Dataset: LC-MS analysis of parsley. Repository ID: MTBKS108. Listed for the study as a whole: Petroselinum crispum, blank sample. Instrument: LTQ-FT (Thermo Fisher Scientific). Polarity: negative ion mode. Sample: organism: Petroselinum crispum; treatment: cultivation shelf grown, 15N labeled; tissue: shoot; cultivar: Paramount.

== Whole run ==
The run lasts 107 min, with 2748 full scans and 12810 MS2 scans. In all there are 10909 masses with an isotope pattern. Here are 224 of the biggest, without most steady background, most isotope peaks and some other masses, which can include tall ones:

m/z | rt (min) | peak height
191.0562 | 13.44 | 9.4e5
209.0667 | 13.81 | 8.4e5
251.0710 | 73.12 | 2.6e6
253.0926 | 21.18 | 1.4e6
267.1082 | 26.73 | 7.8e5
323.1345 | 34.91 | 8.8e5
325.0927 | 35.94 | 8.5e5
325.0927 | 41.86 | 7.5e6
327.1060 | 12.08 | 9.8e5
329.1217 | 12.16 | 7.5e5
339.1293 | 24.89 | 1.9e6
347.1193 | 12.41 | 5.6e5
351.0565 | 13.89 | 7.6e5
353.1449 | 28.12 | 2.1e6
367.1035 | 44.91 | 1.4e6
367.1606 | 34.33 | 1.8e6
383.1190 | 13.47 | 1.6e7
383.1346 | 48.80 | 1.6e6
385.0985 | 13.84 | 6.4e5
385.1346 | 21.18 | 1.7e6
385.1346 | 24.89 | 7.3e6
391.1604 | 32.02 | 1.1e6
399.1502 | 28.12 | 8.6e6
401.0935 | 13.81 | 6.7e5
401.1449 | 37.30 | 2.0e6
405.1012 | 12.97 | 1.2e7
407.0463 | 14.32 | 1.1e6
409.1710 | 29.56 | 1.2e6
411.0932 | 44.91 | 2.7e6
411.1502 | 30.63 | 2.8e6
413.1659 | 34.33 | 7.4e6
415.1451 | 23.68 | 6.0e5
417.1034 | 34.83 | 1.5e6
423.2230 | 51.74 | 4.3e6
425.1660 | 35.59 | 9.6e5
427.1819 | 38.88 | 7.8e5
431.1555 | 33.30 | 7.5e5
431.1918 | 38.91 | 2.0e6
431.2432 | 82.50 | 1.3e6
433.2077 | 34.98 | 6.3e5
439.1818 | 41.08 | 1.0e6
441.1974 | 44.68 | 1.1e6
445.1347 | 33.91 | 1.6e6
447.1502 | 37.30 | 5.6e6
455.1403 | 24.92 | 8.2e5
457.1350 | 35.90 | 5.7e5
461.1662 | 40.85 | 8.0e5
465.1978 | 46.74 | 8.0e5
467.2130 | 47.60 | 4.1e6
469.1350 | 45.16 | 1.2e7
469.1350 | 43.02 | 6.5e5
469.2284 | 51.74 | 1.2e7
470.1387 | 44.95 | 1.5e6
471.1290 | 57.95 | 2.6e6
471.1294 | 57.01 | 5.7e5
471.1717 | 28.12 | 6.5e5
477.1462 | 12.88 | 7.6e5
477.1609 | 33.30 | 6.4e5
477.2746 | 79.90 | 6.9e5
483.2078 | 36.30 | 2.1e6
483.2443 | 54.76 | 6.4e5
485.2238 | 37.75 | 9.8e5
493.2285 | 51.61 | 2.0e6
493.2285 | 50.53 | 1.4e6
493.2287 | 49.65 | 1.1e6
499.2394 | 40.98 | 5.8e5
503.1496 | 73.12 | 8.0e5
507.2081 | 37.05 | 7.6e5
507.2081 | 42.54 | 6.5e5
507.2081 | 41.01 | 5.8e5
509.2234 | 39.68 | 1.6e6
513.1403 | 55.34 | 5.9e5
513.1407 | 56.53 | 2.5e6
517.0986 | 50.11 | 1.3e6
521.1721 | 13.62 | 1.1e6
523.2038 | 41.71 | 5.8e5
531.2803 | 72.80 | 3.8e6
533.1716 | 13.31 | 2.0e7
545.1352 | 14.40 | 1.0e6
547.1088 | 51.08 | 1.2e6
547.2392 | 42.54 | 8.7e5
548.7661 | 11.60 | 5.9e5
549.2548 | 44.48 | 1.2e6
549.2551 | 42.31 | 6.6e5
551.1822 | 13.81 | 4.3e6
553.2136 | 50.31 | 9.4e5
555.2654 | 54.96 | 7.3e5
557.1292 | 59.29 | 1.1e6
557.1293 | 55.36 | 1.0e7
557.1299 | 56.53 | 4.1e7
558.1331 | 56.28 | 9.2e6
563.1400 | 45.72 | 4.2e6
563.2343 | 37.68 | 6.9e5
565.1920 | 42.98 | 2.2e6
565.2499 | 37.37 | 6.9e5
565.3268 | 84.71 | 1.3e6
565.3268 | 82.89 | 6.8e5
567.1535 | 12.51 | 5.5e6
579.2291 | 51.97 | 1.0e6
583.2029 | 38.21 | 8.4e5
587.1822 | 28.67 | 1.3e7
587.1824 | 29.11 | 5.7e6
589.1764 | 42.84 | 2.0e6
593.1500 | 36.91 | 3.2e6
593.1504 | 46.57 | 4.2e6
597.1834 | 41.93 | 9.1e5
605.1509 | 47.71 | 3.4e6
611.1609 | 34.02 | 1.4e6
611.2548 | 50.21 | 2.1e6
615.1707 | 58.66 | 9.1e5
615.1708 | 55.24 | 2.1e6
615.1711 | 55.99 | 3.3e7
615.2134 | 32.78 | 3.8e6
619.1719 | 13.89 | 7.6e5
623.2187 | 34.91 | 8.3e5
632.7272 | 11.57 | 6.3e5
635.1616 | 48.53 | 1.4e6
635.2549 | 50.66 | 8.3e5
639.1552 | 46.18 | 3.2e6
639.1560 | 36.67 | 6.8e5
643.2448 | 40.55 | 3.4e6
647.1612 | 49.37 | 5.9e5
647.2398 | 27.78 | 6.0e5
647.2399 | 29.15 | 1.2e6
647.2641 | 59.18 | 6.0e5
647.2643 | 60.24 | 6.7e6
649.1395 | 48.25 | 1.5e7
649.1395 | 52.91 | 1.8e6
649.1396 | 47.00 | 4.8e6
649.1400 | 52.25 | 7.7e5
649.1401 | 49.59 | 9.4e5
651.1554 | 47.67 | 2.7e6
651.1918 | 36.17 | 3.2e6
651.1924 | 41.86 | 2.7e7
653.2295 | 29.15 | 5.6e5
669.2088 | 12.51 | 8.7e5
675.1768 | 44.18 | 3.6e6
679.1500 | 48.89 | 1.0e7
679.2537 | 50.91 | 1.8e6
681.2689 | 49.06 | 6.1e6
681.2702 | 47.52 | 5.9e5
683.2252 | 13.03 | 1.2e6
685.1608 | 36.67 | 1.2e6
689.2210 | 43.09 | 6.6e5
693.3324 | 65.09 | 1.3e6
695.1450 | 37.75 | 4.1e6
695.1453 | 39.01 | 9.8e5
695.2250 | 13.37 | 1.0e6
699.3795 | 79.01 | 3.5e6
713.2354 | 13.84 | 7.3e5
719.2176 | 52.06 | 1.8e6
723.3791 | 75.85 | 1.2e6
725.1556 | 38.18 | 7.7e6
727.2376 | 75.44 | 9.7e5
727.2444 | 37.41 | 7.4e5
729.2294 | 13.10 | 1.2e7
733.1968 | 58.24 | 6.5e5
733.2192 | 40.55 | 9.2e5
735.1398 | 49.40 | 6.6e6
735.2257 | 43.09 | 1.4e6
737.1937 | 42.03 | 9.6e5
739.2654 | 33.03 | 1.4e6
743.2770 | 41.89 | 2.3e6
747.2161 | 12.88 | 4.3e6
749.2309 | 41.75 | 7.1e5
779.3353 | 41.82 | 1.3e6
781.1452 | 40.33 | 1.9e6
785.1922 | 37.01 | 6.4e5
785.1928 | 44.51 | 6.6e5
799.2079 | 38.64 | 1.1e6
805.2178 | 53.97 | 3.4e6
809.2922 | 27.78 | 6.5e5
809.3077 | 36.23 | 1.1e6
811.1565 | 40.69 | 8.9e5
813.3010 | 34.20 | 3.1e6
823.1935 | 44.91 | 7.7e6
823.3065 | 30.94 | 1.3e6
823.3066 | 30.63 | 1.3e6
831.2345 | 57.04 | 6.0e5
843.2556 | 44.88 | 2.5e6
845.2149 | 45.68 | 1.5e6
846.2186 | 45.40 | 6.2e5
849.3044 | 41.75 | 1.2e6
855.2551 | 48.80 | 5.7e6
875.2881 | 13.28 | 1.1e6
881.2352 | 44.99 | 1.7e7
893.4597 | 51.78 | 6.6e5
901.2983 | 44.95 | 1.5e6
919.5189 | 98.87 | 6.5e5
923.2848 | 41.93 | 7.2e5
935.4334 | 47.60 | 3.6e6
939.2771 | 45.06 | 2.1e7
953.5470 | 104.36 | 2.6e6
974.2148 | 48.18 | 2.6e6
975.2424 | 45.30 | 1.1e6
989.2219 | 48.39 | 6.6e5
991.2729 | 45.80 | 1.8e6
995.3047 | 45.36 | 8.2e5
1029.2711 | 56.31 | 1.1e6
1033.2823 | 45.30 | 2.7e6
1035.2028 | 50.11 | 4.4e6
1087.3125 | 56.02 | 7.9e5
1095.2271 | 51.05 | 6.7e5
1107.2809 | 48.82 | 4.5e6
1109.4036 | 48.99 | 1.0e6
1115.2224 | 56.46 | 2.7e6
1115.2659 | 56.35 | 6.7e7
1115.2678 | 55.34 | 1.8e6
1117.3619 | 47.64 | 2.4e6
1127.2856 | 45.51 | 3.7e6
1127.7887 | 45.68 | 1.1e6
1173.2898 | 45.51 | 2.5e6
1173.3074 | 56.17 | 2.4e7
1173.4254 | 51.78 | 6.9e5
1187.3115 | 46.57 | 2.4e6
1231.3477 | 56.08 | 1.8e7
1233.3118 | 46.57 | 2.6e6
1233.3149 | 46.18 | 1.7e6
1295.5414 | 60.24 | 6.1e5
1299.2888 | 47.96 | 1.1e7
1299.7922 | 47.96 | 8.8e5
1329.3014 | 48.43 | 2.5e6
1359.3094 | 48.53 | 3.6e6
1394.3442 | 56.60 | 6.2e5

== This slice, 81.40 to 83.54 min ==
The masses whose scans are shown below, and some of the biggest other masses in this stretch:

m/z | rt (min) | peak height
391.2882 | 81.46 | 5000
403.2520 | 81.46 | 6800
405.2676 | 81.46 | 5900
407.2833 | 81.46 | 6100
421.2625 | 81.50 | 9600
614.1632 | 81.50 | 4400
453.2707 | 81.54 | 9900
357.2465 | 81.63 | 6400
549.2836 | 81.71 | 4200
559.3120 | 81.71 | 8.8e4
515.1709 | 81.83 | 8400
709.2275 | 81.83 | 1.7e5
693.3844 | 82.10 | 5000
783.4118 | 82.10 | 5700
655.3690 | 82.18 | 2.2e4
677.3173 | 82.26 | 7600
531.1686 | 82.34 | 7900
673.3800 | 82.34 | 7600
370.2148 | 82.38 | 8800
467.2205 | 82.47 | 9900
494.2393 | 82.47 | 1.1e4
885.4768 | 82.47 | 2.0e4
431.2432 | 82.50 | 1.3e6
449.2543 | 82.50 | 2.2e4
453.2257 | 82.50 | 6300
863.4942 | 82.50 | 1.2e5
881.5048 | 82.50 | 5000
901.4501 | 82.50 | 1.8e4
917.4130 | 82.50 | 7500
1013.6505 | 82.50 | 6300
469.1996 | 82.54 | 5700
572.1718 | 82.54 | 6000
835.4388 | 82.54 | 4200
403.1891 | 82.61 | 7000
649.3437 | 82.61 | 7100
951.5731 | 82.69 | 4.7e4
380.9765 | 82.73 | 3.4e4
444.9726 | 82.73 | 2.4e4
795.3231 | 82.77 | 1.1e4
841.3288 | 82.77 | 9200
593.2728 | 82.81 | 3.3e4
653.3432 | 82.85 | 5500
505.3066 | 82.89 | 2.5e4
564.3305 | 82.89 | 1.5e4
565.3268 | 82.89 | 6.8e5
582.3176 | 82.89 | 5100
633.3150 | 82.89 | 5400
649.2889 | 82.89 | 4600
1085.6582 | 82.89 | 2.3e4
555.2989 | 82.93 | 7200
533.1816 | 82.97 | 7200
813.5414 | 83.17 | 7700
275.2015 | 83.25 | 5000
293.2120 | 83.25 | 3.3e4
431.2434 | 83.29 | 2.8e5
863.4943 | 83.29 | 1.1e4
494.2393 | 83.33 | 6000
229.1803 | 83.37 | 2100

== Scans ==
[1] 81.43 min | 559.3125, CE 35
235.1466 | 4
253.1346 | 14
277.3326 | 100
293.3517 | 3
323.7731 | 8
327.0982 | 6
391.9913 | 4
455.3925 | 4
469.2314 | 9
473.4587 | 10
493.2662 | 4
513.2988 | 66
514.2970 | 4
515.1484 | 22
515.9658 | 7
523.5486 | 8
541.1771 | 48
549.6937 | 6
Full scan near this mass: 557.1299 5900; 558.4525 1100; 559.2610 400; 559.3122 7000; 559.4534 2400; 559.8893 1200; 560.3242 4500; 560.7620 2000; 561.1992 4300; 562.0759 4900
Ion formula probably C28H47O11-. A better scan would help confirm this. Some main peaks are unassigned, so the spectrum may be mixed.

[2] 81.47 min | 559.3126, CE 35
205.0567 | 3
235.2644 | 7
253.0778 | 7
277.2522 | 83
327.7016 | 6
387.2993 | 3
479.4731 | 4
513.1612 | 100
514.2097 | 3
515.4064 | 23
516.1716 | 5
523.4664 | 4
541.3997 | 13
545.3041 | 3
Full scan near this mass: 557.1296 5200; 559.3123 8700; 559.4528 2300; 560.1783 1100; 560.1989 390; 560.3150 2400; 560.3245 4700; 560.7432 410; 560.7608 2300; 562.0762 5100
Ion formula probably C28H47O11-. A better scan would help confirm this. Some main peaks are unassigned, so the spectrum may be mixed.

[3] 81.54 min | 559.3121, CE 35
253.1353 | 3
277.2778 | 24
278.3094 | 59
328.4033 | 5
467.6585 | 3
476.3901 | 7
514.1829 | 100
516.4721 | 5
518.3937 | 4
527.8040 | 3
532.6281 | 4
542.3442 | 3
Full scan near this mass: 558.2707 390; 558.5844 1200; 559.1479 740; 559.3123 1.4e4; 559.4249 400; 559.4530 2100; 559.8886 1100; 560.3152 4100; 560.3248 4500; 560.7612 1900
Ion formula probably C28H47O11-. A better scan would help confirm this. Some main peaks are unassigned, so the spectrum may be mixed.

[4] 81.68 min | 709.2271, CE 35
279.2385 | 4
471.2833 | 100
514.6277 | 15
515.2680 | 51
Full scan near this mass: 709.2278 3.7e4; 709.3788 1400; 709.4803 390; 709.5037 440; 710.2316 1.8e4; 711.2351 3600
Tentative formulas, best first: C27H43N4O14P2-, score 0.09.

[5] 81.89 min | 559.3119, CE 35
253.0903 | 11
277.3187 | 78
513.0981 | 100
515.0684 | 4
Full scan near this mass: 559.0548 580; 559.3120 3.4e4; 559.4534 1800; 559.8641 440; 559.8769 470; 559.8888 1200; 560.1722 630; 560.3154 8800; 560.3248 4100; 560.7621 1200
Ion formula probably C28H47O11-. Some main peaks are unassigned, so the spectrum may be mixed.

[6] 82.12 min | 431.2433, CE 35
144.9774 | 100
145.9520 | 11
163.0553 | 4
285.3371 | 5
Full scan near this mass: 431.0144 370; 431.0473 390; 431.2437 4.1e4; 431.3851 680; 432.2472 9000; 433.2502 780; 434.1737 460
Tentative formulas, best first: C25H35O6-, score 0.73. The first would be C25H36O6 as [M-H]-.

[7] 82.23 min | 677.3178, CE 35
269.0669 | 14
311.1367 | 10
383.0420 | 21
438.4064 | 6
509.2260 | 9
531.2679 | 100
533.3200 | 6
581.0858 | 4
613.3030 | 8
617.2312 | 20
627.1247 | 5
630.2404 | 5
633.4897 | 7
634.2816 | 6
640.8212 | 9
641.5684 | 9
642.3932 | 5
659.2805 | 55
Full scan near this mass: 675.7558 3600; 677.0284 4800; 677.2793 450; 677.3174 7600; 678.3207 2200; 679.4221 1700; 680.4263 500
Ion formula probably C35H49O13-. Some main peaks are unassigned, so the spectrum may be mixed.

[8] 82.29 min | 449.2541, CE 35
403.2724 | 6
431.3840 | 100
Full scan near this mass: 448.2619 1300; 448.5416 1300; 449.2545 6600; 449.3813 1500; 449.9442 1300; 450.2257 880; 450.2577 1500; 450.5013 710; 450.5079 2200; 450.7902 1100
Ion formula probably C25H37O7-. Some main peaks are unassigned, so the spectrum may be mixed.

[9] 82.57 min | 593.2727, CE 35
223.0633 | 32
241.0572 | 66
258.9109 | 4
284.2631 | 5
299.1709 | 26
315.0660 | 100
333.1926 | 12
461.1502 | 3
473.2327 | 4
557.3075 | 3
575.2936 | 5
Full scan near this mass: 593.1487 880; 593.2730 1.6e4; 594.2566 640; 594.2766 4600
Tentatively the lipid LPI 18:3 (C27H47O12P, [M-H]-). A better scan would help confirm this.
Fragment ions:
241.0572: C7H13O9-
299.1709: C12H27O8-
315.0660: C20H11O4-
333.1926: C16H29O7-

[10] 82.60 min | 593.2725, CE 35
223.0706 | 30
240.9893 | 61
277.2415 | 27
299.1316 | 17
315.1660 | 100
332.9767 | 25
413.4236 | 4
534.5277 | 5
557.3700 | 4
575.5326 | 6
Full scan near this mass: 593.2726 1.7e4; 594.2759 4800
Ion formula probably C27H46O12P-. A better scan would help confirm this.

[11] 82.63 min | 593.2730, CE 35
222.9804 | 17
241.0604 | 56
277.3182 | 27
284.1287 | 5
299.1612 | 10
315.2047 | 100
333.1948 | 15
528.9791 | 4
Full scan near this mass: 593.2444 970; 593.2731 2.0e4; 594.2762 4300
Ion formula probably C27H46O12P-. A better scan would help confirm this. Some main peaks are unassigned, so the spectrum may be mixed.

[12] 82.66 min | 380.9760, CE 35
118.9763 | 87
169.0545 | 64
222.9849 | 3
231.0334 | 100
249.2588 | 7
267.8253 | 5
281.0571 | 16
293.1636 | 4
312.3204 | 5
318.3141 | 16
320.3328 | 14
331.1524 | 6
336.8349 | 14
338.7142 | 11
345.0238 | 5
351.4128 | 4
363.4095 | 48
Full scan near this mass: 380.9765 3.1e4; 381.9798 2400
Tentative formulas, best first: C14H11BrClN4O2-, score 0.27.

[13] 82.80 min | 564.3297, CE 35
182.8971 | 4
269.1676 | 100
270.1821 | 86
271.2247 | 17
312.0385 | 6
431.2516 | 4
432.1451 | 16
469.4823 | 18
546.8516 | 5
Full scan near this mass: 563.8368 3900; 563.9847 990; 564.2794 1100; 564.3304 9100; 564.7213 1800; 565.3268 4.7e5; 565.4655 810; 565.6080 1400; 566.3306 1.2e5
Composition C27H51NO9P-; not identified further. A better scan would help confirm this. The spectrum may be mixed.

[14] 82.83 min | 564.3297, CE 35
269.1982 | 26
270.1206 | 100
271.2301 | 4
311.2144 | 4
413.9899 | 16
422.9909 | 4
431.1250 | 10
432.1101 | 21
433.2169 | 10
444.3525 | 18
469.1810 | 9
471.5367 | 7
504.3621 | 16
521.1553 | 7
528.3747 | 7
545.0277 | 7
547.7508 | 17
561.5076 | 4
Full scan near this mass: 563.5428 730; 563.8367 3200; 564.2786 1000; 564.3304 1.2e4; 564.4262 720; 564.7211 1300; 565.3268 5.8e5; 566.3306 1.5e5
Composition C27H51NO9P-; not identified further. A better scan would help confirm this.

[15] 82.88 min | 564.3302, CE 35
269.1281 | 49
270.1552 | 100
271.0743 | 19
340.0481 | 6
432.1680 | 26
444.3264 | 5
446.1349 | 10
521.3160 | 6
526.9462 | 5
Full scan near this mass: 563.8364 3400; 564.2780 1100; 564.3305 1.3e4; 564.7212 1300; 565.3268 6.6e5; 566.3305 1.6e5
Ion formula probably C27H51NO9P-. A better scan would help confirm this.

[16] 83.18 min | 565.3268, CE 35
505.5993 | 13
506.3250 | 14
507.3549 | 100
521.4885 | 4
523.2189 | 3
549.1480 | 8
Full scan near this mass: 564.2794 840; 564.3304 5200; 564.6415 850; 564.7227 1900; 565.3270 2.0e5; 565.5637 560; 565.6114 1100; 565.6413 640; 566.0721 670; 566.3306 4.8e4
Tentative formulas, best first: C25H49N4O8S-, score 0.40.

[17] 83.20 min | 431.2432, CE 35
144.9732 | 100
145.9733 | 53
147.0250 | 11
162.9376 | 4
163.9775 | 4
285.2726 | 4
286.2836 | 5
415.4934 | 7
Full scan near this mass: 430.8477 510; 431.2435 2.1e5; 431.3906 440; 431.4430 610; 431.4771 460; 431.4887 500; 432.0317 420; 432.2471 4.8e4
Ion formula probably C25H35O6-. A better scan would help confirm this. Some main peaks are unassigned, so the spectrum may be mixed.

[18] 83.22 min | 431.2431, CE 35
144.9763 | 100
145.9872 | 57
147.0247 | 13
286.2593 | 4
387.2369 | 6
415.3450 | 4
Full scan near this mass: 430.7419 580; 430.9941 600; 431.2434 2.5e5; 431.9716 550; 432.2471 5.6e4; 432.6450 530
Ion formula probably C25H35O6-. A better scan would help confirm this. Some main peaks are unassigned, so the spectrum may be mixed.

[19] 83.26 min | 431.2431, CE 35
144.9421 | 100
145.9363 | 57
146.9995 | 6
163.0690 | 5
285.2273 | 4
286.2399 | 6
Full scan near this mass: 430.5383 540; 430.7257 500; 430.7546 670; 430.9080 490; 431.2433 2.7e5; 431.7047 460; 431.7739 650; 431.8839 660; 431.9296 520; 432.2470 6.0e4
Ion formula probably C25H35O6-. A better scan would help confirm this. Some main peaks are unassigned, so the spectrum may be mixed.

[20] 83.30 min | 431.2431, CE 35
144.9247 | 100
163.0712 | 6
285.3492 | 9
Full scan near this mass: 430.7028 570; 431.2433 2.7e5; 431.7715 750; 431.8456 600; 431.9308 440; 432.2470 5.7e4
Ion formula probably C25H35O6-. A better scan would help confirm this. Some main peaks are unassigned, so the spectrum may be mixed.

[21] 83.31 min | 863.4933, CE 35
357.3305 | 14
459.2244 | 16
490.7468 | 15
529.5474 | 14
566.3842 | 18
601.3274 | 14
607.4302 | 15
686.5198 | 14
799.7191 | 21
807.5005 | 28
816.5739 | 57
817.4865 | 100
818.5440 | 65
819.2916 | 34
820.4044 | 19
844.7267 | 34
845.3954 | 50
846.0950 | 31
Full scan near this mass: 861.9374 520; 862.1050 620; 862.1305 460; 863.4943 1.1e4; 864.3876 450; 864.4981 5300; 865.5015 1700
Ion formula probably C43H76O15P-. Some main peaks are unassigned, so the spectrum may be mixed.

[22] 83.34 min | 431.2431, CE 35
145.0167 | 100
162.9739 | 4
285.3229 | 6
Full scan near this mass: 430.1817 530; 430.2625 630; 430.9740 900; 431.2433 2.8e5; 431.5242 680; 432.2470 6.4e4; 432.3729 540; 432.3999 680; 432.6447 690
Ion formula probably C25H35O6-. A better scan would help confirm this. Some main peaks are unassigned, so the spectrum may be mixed.

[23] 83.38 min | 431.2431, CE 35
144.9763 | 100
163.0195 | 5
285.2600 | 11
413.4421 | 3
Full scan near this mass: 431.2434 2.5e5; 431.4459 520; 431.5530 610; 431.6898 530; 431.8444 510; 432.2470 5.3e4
Ion formula probably C25H35O6-. A better scan would help confirm this. Some main peaks are unassigned, so the spectrum may be mixed.

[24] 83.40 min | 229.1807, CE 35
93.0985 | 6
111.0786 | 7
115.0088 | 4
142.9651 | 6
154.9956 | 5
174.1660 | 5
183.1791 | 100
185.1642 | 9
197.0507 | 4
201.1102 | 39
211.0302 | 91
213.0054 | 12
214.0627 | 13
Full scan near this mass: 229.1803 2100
Ion formula probably C13H25O3-. Some main peaks are unassigned, so the spectrum may be mixed.

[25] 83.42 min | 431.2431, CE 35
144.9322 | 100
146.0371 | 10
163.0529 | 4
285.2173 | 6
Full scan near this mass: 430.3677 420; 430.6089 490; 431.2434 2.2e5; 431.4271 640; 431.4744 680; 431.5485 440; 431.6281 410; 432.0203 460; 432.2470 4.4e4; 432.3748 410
Ion formula probably C25H35O6-. A better scan would help confirm this. Some main peaks are unassigned, so the spectrum may be mixed.

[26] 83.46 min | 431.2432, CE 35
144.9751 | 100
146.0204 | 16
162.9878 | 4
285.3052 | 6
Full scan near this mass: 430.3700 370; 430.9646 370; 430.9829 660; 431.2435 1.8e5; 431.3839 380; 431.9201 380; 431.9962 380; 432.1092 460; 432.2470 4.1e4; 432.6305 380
Ion formula probably C25H35O6-. A better scan would help confirm this. Some main peaks are unassigned, so the spectrum may be mixed.

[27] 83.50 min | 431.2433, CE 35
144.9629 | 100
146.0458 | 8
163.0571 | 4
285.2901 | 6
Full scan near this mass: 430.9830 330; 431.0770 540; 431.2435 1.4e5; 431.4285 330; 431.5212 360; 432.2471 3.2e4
Ion formula probably C25H35O6-. A better scan would help confirm this. Some main peaks are unassigned, so the spectrum may be mixed.

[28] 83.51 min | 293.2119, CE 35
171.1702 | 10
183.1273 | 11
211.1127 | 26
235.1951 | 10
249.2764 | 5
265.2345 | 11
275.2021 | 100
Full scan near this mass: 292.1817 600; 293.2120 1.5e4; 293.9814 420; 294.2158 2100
Mass differences fit H2O to 275.2021. Tentative formulas, best first: C18H29O3-, score 0.83. The first would be C18H30O3 as [M-H]-.

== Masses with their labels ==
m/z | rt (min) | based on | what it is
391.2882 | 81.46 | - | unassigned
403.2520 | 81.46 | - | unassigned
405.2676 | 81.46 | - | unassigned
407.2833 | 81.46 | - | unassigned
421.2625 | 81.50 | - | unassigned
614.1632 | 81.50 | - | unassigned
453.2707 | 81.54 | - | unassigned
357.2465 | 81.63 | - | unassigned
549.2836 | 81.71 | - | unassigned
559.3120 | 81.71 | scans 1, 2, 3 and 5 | tentatively C28H47O11- (the spectrum may be mixed)
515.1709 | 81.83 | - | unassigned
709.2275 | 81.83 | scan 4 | unassigned
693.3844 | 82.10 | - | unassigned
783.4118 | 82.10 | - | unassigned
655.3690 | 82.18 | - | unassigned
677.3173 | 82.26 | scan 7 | tentatively C35H49O13- (the spectrum may be mixed)
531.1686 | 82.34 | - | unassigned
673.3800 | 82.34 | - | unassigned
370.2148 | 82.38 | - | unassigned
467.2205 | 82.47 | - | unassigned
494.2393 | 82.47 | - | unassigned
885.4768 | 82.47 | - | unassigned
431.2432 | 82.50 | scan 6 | unassigned
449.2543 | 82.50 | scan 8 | tentatively C25H37O7- (the spectrum may be mixed)
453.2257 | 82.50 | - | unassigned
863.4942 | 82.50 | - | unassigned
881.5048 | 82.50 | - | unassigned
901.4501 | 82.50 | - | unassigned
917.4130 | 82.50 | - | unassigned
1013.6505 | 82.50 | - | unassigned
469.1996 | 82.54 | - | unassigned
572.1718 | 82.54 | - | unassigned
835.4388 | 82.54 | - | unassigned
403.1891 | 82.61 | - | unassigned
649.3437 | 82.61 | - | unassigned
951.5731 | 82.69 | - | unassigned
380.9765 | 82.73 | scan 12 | unassigned
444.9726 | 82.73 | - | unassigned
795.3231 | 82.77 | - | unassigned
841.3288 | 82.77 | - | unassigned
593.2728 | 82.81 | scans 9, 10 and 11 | tentatively LPI 18:3, C27H47O12P [M-H]-
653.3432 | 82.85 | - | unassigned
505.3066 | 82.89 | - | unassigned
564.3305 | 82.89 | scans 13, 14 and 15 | probably C27H51NO9P- (the spectrum may be mixed)
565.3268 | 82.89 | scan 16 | unassigned
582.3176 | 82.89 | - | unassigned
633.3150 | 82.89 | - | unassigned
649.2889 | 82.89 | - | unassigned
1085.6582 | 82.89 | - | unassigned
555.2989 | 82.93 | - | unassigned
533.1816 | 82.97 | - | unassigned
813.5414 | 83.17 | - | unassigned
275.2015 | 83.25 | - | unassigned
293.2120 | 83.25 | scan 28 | unassigned
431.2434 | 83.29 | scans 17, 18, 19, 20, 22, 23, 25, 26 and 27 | tentatively C25H35O6- (the spectrum may be mixed)
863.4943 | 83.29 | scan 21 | tentatively C43H76O15P- (the spectrum may be mixed)
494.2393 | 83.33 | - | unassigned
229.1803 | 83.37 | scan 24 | tentatively C13H25O3- (the spectrum may be mixed)